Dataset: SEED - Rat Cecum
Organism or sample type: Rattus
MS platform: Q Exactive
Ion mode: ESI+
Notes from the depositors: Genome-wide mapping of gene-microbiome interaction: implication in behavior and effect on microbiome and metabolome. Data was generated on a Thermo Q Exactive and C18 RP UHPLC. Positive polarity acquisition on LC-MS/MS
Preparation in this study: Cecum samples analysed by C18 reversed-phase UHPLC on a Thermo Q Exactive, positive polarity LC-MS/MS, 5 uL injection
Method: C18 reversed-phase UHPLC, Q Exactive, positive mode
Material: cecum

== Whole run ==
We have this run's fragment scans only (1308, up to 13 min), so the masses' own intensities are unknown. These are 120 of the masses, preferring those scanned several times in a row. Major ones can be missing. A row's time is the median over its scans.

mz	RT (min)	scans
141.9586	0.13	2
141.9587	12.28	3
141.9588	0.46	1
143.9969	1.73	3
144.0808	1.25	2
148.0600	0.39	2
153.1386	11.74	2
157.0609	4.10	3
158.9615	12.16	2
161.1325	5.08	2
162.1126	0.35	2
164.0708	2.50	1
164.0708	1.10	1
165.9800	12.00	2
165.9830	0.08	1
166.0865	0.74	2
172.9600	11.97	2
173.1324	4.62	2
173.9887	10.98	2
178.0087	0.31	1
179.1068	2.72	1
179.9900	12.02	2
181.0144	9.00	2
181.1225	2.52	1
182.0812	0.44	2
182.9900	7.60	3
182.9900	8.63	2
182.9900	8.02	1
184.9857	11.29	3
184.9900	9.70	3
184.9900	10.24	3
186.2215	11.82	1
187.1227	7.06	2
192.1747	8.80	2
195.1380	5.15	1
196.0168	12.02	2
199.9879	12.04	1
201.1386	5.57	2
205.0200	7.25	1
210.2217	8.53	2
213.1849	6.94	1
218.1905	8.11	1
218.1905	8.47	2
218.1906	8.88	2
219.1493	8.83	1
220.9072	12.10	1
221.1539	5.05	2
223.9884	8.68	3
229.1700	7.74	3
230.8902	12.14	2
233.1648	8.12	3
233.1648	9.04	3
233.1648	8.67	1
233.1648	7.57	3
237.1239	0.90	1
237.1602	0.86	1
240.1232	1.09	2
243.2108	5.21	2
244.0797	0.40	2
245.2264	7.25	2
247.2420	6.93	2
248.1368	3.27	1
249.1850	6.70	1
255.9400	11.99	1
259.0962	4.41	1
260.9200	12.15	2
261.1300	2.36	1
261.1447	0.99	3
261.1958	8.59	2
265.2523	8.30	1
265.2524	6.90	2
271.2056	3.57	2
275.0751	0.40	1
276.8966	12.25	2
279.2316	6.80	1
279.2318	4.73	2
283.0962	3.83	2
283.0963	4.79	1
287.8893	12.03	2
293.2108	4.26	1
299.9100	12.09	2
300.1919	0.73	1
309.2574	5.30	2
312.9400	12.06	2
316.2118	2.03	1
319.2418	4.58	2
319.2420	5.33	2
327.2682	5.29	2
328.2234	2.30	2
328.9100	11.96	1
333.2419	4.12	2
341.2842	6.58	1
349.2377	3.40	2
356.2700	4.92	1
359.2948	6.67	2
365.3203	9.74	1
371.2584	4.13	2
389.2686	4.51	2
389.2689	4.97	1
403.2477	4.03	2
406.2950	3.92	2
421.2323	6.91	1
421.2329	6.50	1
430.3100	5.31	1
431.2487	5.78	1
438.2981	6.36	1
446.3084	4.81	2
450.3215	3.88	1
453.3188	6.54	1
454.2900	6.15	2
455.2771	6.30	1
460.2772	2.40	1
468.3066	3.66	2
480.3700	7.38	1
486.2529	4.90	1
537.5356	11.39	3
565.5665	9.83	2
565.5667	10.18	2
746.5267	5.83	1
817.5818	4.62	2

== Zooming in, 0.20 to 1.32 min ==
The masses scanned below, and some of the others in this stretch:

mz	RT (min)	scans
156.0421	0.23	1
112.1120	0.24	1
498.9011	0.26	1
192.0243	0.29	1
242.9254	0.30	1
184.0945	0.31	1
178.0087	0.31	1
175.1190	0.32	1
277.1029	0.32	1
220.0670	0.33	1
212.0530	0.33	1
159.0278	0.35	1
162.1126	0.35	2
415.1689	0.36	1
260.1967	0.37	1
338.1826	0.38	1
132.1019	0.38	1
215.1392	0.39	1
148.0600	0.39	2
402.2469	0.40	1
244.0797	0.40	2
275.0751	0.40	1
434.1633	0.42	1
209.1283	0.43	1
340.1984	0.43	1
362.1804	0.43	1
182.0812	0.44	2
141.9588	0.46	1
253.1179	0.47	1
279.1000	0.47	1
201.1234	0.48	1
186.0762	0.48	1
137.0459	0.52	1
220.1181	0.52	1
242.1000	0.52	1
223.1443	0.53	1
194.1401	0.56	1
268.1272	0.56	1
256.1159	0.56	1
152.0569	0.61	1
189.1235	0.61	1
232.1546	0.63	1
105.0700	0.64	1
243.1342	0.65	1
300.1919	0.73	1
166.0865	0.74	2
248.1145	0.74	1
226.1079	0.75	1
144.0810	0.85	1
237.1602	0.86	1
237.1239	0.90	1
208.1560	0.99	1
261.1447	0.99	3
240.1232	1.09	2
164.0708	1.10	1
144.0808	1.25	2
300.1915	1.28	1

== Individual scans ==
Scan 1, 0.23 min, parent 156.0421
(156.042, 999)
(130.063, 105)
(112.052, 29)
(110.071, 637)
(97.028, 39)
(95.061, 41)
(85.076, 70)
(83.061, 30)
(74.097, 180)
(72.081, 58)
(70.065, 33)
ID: Likely inorganic or metal-containing ion. This scan alone may not settle the call.

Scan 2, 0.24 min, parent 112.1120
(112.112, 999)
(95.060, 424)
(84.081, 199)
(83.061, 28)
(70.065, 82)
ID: Ion C7H14N+, likely [M+H]+ of C7H13N; structure open.

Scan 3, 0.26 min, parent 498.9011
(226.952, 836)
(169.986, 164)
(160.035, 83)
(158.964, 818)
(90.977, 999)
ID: Likely salt cluster ion.

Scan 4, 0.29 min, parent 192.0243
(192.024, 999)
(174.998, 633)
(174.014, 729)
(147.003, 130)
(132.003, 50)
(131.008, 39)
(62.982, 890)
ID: Neutral losses: NH3 to 174.998, H2O to 174.014, CH3NO to 147.003, C5H7NO3 to 62.982.

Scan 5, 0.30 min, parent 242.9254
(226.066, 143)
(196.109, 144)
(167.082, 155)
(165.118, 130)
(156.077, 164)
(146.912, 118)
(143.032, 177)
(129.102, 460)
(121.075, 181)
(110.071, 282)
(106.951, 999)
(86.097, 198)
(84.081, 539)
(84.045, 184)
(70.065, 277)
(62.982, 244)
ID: Likely salt cluster ion: C3H3O6Na3K+.

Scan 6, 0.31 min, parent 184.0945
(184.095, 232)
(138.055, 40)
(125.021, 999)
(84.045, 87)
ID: Tentatively Carnitine, C[N+](C)(C)CC(O)CC(=O)O (C7H15NO3, [M+Na]+).
Fragment ions:
  184.095: C7H15NNaO3+ (precursor)
  125.021: C4H6NaO3+ (C3H9N lost)
  84.045: C4H6NO+
Chance of each structure for C7H16NO3 [M+Na]+:
  Carnitine, C[N+](C)(C)CC(O)CC(=O)O: 61%
  something else: 39%

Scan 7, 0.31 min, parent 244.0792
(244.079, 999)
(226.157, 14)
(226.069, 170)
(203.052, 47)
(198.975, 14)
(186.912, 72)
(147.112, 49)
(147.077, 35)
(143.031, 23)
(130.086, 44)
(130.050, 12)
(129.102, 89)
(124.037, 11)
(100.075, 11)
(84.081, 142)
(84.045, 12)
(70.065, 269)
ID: [M+Na]+ of C8H15NO6; a weak lead is N-acetylglucosamine, CC(=O)NC1C(O)OC(CO)C(O)C1O or something close to it. Likely class: Organooxygen compounds.
Fragment ions:
  244.079: C8H15NNaO6+ (precursor)
  226.069: C8H13NNaO5+ (H2O lost)
  203.052: C6H12NaO6+ (C2H3N lost)
  143.031: C4H8NaO4+
  130.086: C6H12NO2+
  130.050: C5H8NO3+
  124.037: C4H7NNaO2+
  100.075: C5H10NO+
  84.081: C5H10N+
  84.045: C4H6NO+
  70.065: C4H8N+
Chance of each structure for C8H15NO6 [M+Na]+:
  N-acetylglucosamine, CC(=O)NC1C(O)OC(CO)C(O)C1O: 34%
  N-Acetyl-D-Mannosamine, CC(=O)NC(C=O)C(O)C(O)C(O)CO: 19%
  something else: 47%

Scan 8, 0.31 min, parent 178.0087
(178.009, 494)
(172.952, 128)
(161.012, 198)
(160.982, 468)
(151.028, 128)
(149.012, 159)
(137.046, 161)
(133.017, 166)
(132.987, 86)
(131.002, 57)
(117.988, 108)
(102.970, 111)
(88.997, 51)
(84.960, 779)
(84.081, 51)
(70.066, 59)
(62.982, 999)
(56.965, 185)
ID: Neutral losses: NH3 to 160.982, C2H4O2 to 117.988.

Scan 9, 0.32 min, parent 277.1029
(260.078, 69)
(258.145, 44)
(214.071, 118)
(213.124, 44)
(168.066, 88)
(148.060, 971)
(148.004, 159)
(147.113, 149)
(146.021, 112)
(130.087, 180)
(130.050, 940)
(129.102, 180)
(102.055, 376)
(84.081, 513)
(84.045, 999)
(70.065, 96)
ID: [M+H]+ of C10H16N2O7, probably .gamma.-Glutamyl-L-glutamic Acid, NC(CCC(=O)NC(CCC(=O)O)C(=O)O)C(=O)O. Likely class: Carboxylic acids and derivatives.
Fragment ions:
  214.071: C9H12NO5+ (CH5NO2 lost)
  168.066: C8H10NO3+
  148.060: C5H10NO4+ from *NC(CCC(=O)O)C(=O)O
  147.113: C6H15N2O2+
  130.087: C6H12NO2+
  130.050: C5H8NO3+ from *C(=O)CCC(N)C(=O)O
  129.102: C6H13N2O+
  102.055: C4H8NO2+ from *CCC(N)C(=O)O
  84.081: C5H10N+
  84.045: C4H6NO+
  70.065: C4H8N+
Chance of each structure for C10H16N2O7 [M+H]+:
  .gamma.-Glutamyl-L-glutamic Acid, NC(CCC(=O)NC(CCC(=O)O)C(=O)O)C(=O)O: 80%
  Glu-glu, NC(CCC(=O)O)C(=O)NC(CCC(=O)O)C(=O)O: 5%
  something else: 15%

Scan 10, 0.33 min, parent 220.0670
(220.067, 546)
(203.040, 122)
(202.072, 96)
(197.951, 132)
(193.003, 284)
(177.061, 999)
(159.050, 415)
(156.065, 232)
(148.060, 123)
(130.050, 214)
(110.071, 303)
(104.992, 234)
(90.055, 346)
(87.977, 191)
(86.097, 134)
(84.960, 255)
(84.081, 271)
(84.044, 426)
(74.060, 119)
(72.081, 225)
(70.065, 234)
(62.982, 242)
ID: Neutral losses: NH3 to 203.040, HNCO to 177.061.

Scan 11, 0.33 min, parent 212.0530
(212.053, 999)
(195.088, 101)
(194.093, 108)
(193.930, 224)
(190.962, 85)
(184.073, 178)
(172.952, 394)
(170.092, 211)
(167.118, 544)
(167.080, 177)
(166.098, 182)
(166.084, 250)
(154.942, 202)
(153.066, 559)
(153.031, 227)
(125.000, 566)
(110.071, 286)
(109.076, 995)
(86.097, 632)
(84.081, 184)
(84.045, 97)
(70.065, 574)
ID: Best ion formula, uncertain: C7H11NNaO5+. The call may need more than this one scan. Much of the strong signal is not assigned to this ion.

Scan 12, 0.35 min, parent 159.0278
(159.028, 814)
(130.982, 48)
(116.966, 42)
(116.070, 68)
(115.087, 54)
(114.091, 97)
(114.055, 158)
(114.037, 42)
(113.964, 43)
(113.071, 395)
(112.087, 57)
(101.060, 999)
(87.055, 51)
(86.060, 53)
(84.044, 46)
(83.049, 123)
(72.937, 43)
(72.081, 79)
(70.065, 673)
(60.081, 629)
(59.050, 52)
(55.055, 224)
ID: Best ion formula, uncertain: C5H4N4NaO+. May be an in-source fragment. Much of the strong signal is not assigned to this ion.

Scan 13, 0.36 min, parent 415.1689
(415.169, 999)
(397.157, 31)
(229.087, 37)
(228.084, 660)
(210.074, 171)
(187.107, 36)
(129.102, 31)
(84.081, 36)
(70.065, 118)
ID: Ion C16H28N2NaO9+, likely [M+Na]+ of C16H28N2O9; structure open. Likely class: Organooxygen compounds.
Fragment ions:
  415.169: C16H28N2NaO9+ (precursor)
  397.157: C16H26N2NaO8+ (H2O lost)
  228.084: C8H15NNaO5+
  210.074: C8H13NNaO4+
  187.107: C8H15N2O3+
  129.102: C6H13N2O+
  84.081: C5H10N+
  70.065: C4H8N+
Chance of each structure for C16H28N2O9 [M+Na]+:
  alpha-FucpNAc-(1->3)-FucpNAc, CC(=O)NC1C(OC2C(O)C(C)OC(O)C2NC(C)=O)OC(C)C(O)C1O: 24%
  CC(=O)NC1C(C)OC(OC2C(O)C(O)OC(C)C2NC(C)=O)C(O)C1O: 7%
  CC(=O)NC1CC(O)C(CO)OC1OC1C(CO)OCC(NC(C)=O)C1O: 3%
  something else: 66%

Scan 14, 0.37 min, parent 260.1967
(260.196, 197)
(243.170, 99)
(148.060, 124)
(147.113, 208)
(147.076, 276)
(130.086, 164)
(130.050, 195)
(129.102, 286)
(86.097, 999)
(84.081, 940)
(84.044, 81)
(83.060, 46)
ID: Ion C12H26N3O3+, likely [M+H]+ of C12H25N3O3; structure open. Likely class: Carboxylic acids and derivatives.
Fragment ions:
  260.196: C12H26N3O3+ (precursor)
  243.170: C12H23N2O3+ (NH3 lost)
  147.113: C6H15N2O2+
  147.076: C5H11N2O3+
  130.086: C6H12NO2+
  130.050: C5H8NO3+
  129.102: C6H13N2O+
  86.097: C5H12N+
  84.081: C5H10N+
  84.044: C4H6NO+
  83.060: C4H7N2+
Chance of each structure for C12H25N3O3 [M+H]+:
  Lysyl-Isoleucine, CCC(C)C(NC(=O)C(N)CCCCN)C(=O)O: 9%
  isoleucyl-lysine, CCC(C)C(N)C(=O)NC(CCCCN)C(=O)O: 5%
  H-Lys-Leu-OH, CC(C)CC(NC(=O)C(N)CCCCN)C(=O)O: 5%
  6-amino-2-(2-aminohexanoylamino)hexanoic acid, CCCCC(N)C(=O)NC(CCCCN)C(=O)O: 3%
  something else: 78%

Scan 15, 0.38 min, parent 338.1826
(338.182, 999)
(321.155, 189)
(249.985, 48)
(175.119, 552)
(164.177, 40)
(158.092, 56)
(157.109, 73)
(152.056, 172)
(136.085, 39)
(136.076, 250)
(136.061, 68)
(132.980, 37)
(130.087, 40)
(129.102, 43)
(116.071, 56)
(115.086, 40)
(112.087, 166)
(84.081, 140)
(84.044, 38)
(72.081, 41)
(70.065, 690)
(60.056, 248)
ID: [M+H]+ of C15H23N5O4; a weak lead is Arginyltyrosine, N=C(N)NCCCC(N)C(=O)NC(Cc1ccc(O)cc1)C(=O)O or something close to it. Likely class: Carboxylic acids and derivatives.
Fragment ions:
  338.182: C15H24N5O4+ (precursor)
  321.155: C15H21N4O4+ (NH3 lost)
  175.119: C6H15N4O2+
  158.092: C6H12N3O2+
  157.109: C6H13N4O+
  152.056: C5H6N5O+
  136.076: C8H10NO+
  130.087: C6H12NO2+
  129.102: C6H13N2O+
  116.071: C5H10NO2+
  115.086: C5H11N2O+
  112.087: C5H10N3+
  84.081: C5H10N+
  84.044: C4H6NO+
  72.081: C4H10N+
  70.065: C4H8N+

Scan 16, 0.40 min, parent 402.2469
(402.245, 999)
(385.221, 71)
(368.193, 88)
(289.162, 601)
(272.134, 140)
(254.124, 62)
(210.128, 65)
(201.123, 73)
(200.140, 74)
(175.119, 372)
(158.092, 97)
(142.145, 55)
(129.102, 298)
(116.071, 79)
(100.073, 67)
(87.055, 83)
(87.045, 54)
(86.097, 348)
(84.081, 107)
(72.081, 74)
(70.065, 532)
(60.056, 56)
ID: Best ion formula, uncertain: C16H32N7O5+.
Fragment ions:
  402.245: C16H32N7O5+ (precursor)
  385.221: C16H29N6O5+ (NH3 lost)
  289.162: C10H21N6O4+
  254.124: C10H16N5O3+
  201.123: C9H17N2O3+
  200.140: C9H18N3O2+
  175.119: C6H15N4O2+
  158.092: C6H12N3O2+
  129.102: C6H13N2O+
  116.071: C5H10NO2+
  87.055: C3H7N2O+
  87.045: C4H7O2+
  86.097: C5H12N+
  84.081: C5H10N+
  72.081: C4H10N+
  70.065: C4H8N+

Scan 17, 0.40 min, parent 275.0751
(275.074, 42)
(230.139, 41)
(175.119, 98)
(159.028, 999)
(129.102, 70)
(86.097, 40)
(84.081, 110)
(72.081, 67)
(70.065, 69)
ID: [M+Na]+ of C10H12N4O4, probably Deoxyinosine, O=c1[nH]cnc2c1ncn2C1CC(O)C(CO)O1. Likely class: Purine nucleosides.
Fragment ions:
  275.074: C10H12N4NaO4+ (precursor)
  159.028: C5H4N4NaO+
  84.081: C5H10N+
  72.081: C4H10N+
  70.065: C4H8N+
Chance of each structure for C10H12N4O4 [M+Na]+:
  Deoxyinosine, O=c1[nH]cnc2c1ncn2C1CC(O)C(CO)O1: 73%
  something else: 27%

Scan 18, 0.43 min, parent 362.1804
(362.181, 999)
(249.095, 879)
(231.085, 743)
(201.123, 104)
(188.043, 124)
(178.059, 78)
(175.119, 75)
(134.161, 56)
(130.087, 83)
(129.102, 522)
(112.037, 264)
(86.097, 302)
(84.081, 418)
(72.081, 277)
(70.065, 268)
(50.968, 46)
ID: Ion C15H25N5NaO4+, likely [M+Na]+ of C15H25N5O4; structure open. Likely class: Polypeptides.
Fragment ions:
  362.181: C15H25N5NaO4+ (precursor)
  249.095: C9H14N4NaO3+
  231.085: C9H12N4NaO2+
  201.123: C9H17N2O3+
  188.043: C7H7N3NaO2+
  178.059: C6H9N3NaO2+
  175.119: C6H15N4O2+
  130.087: C6H12NO2+
  129.102: C6H13N2O+
  112.037: C3H7NNaO2+
  86.097: C5H12N+
  84.081: C5H10N+
  72.081: C4H10N+
  70.065: C4H8N+
Chance of each structure for C15H25N5O4 [M+Na]+:
  CCC(C)C(NC(=O)C(Cc1cnc[nH]1)NC(=O)C(C)N)C(=O)O: 6%
  CC(C)CC(NC(=O)C(Cc1cnc[nH]1)NC(=O)C(C)N)C(=O)O: 4%
  something else: 90%

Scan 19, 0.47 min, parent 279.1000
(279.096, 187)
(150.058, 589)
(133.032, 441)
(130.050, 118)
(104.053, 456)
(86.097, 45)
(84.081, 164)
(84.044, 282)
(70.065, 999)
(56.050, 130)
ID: Best structure, with high confidence: gamma-Glutamylmethionine, CSCCC(NC(=O)CCC(N)C(=O)O)C(=O)O (C10H18N2O5S, [M+H]+). Likely class: Carboxylic acids and derivatives.
Fragment ions:
  150.058: C5H12NO2S+ from *NC(CCSC)C(=O)O
  133.032: C5H9O2S+ from *C(CCSC)C(=O)O
  130.050: C5H8NO3+ from *C(=O)CCC(N)C(=O)O
  104.053: C4H10NS+
  86.097: C5H12N+
  84.081: C5H10N+
  84.044: C4H6NO+
  70.065: C4H8N+
  56.050: C3H6N+
Chance of each structure for C10H18N2O5S [M+H]+:
  gamma-Glutamylmethionine, CSCCC(NC(=O)CCC(N)C(=O)O)C(=O)O: 95%
  something else: 5%

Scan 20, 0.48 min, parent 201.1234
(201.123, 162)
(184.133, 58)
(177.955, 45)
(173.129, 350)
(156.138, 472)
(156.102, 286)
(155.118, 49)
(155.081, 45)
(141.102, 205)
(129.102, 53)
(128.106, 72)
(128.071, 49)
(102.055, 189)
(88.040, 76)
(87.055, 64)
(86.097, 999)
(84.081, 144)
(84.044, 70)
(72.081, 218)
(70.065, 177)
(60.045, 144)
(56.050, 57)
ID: Ion C9H17N2O3+, likely [M+H]+ of C9H16N2O3; structure open. Likely class: Carboxylic acids and derivatives.
Fragment ions:
  201.123: C9H17N2O3+ (precursor)
  173.129: C8H17N2O2+ (CO lost)
  156.102: C8H14NO2+ (CH3NO lost)
  155.118: C8H15N2O+ (CH2O2 lost)
  155.081: C7H11N2O2+ (C2H6O lost)
  141.102: C7H13N2O+ (C2H4O2 lost)
  129.102: C6H13N2O+ (C3H4O2 lost)
  128.106: C7H14NO+ (C2H3NO2 lost)
  128.071: C6H10NO2+ (C3H7NO lost)
  102.055: C4H8NO2+ (C5H9NO lost)
  88.040: C3H6NO2+
  87.055: C3H7N2O+
  86.097: C5H12N+
  84.081: C5H10N+
  84.044: C4H6NO+
  72.081: C4H10N+
  70.065: C4H8N+
  60.045: C2H6NO+
  56.050: C3H6N+
Chance of each structure for C9H16N2O3 [M+H]+:
  Cyclo-(Ile-Ser), CCC(C)C1NC(=O)C(CO)NC1=O: 15%
  CC(C)CC1N=C(O)C(CO)N=C1O: 15%
  something else: 70%

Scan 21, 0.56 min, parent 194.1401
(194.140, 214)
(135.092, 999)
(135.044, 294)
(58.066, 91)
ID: Ion C9H16N5+, likely [M+H]+ of C9H15N5; structure open.
Fragment ions:
  194.140: C9H16N5+ (precursor)
  135.092: C8H11N2+ (CH5N3 lost)
  58.066: C3H8N+

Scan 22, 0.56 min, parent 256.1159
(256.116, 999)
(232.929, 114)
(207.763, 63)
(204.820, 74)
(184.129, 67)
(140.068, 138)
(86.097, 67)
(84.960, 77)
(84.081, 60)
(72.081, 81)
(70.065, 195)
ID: The ion is C10H19NNaO5+. This ion alone may not settle the call.
Fragment ions:
  256.116: C10H19NNaO5+ (precursor)
  140.068: C5H11NNaO2+
  86.097: C5H12N+
  84.081: C5H10N+
  72.081: C4H10N+
  70.065: C4H8N+

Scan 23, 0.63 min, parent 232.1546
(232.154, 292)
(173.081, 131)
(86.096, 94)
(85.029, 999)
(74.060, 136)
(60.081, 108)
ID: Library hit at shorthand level: CAR 4:0 | C11H21NO4 | [M+H]+. Branching and the place of the chain on the backbone are not determined. Class: acylcarnitine.
Fragment ions:
  232.154: C11H22NO4+ (precursor)
  173.081: C8H13O4+ (C3H9N lost)
  85.029: C4H5O2+
  60.081: C3H10N+

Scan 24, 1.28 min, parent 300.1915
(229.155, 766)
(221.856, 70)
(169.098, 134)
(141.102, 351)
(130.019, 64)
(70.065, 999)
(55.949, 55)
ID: Ion C14H26N3O4+, likely [M+H]+ of C14H25N3O4; structure open.
Fragment ions:
  229.155: C11H21N2O3+ (C3H5NO lost)
  169.098: C8H13N2O2+
  141.102: C7H13N2O+
  70.065: C4H8N+
Chance of each structure for C14H25N3O4 [M+H]+:
  Ala-Pro-Ile, CCC(C)C(NC(=O)C1CCCN1C(=O)C(C)N)C(=O)O: 48%
  Ala-Pro-Leu, CC(C)CC(NC(=O)C1CCCN1C(=O)C(C)N)C(=O)O: 12%
  something else: 40%

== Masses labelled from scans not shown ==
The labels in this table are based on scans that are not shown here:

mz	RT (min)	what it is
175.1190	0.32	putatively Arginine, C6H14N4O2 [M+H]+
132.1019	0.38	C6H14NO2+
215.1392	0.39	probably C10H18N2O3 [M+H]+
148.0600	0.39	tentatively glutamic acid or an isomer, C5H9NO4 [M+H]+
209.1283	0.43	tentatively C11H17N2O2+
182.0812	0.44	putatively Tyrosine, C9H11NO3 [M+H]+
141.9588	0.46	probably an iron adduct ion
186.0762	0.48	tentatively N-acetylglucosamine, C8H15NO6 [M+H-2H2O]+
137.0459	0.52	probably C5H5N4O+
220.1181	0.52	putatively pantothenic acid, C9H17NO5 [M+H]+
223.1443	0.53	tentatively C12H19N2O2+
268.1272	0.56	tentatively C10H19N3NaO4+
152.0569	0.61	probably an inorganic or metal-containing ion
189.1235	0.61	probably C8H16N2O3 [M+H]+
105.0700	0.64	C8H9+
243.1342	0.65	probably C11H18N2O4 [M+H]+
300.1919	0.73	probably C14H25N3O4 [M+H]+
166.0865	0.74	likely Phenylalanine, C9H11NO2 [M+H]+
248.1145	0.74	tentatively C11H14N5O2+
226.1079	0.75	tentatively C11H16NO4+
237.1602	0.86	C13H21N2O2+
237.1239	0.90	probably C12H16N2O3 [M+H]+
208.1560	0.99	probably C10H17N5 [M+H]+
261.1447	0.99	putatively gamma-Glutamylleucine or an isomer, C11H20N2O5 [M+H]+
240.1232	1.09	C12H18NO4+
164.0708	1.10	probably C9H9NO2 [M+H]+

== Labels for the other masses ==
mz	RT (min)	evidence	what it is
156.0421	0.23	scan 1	probably an inorganic or metal-containing ion
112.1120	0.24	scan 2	probably C7H13N [M+H]+
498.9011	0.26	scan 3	probably a salt cluster ion
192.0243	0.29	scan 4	unknown
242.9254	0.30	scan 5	probably a salt cluster ion
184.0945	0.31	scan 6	tentatively Carnitine, C7H15NO3 [M+Na]+
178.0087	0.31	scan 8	unknown
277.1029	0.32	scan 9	likely .gamma.-Glutamyl-L-glutamic Acid, C10H16N2O7 [M+H]+
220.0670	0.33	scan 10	unknown
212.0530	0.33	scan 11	tentatively C7H11NNaO5+ (the spectrum may be mixed)
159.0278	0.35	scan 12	tentatively C5H4N4NaO+ (the spectrum may be mixed)
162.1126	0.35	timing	probably [M+H]+ of the molecule that gives 184.0945 (tentatively Carnitine)
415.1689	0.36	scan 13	probably C16H28N2O9 [M+Na]+
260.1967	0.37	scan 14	probably C12H25N3O3 [M+H]+
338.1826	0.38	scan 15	tentatively Arginyltyrosine or an isomer, C15H23N5O4 [M+H]+
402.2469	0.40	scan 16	tentatively C16H32N7O5+
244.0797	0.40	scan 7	tentatively N-acetylglucosamine or an isomer, C8H15NO6 [M+Na]+
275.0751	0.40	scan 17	likely Deoxyinosine, C10H12N4O4 [M+Na]+
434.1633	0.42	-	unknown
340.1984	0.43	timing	probably [M+H]+ of the molecule that gives 362.1804 (C15H25N5O4)
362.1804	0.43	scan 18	probably C15H25N5O4 [M+Na]+
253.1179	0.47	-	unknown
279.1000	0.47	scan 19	gamma-Glutamylmethionine, C10H18N2O5S [M+H]+
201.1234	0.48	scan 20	probably C9H16N2O3 [M+H]+
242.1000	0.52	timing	probably [M+Na]+ of the molecule that gives 220.1181 (putatively pantothenic acid)
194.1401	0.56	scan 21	probably C9H15N5 [M+H]+
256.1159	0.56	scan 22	probably C10H19NNaO5+
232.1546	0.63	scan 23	putatively CAR 4:0, C11H21NO4 [M+H]+
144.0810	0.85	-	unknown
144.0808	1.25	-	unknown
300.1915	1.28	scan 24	probably C14H25N3O4 [M+H]+

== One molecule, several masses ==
- At 0.31 min, 2 masses probably come from one molecule, tentatively Carnitine (C7H15NO3): 184.0945 [M+Na]+ and 162.1126 [M+H]+.
- At 0.43 min, 2 masses probably come from one molecule, C15H25N5O4: 362.1804 [M+Na]+ and 340.1984 [M+H]+.
- At 0.52 min, 2 masses probably come from one molecule, putatively pantothenic acid (C9H17NO5): 220.1181 [M+H]+ and 242.1000 [M+Na]+.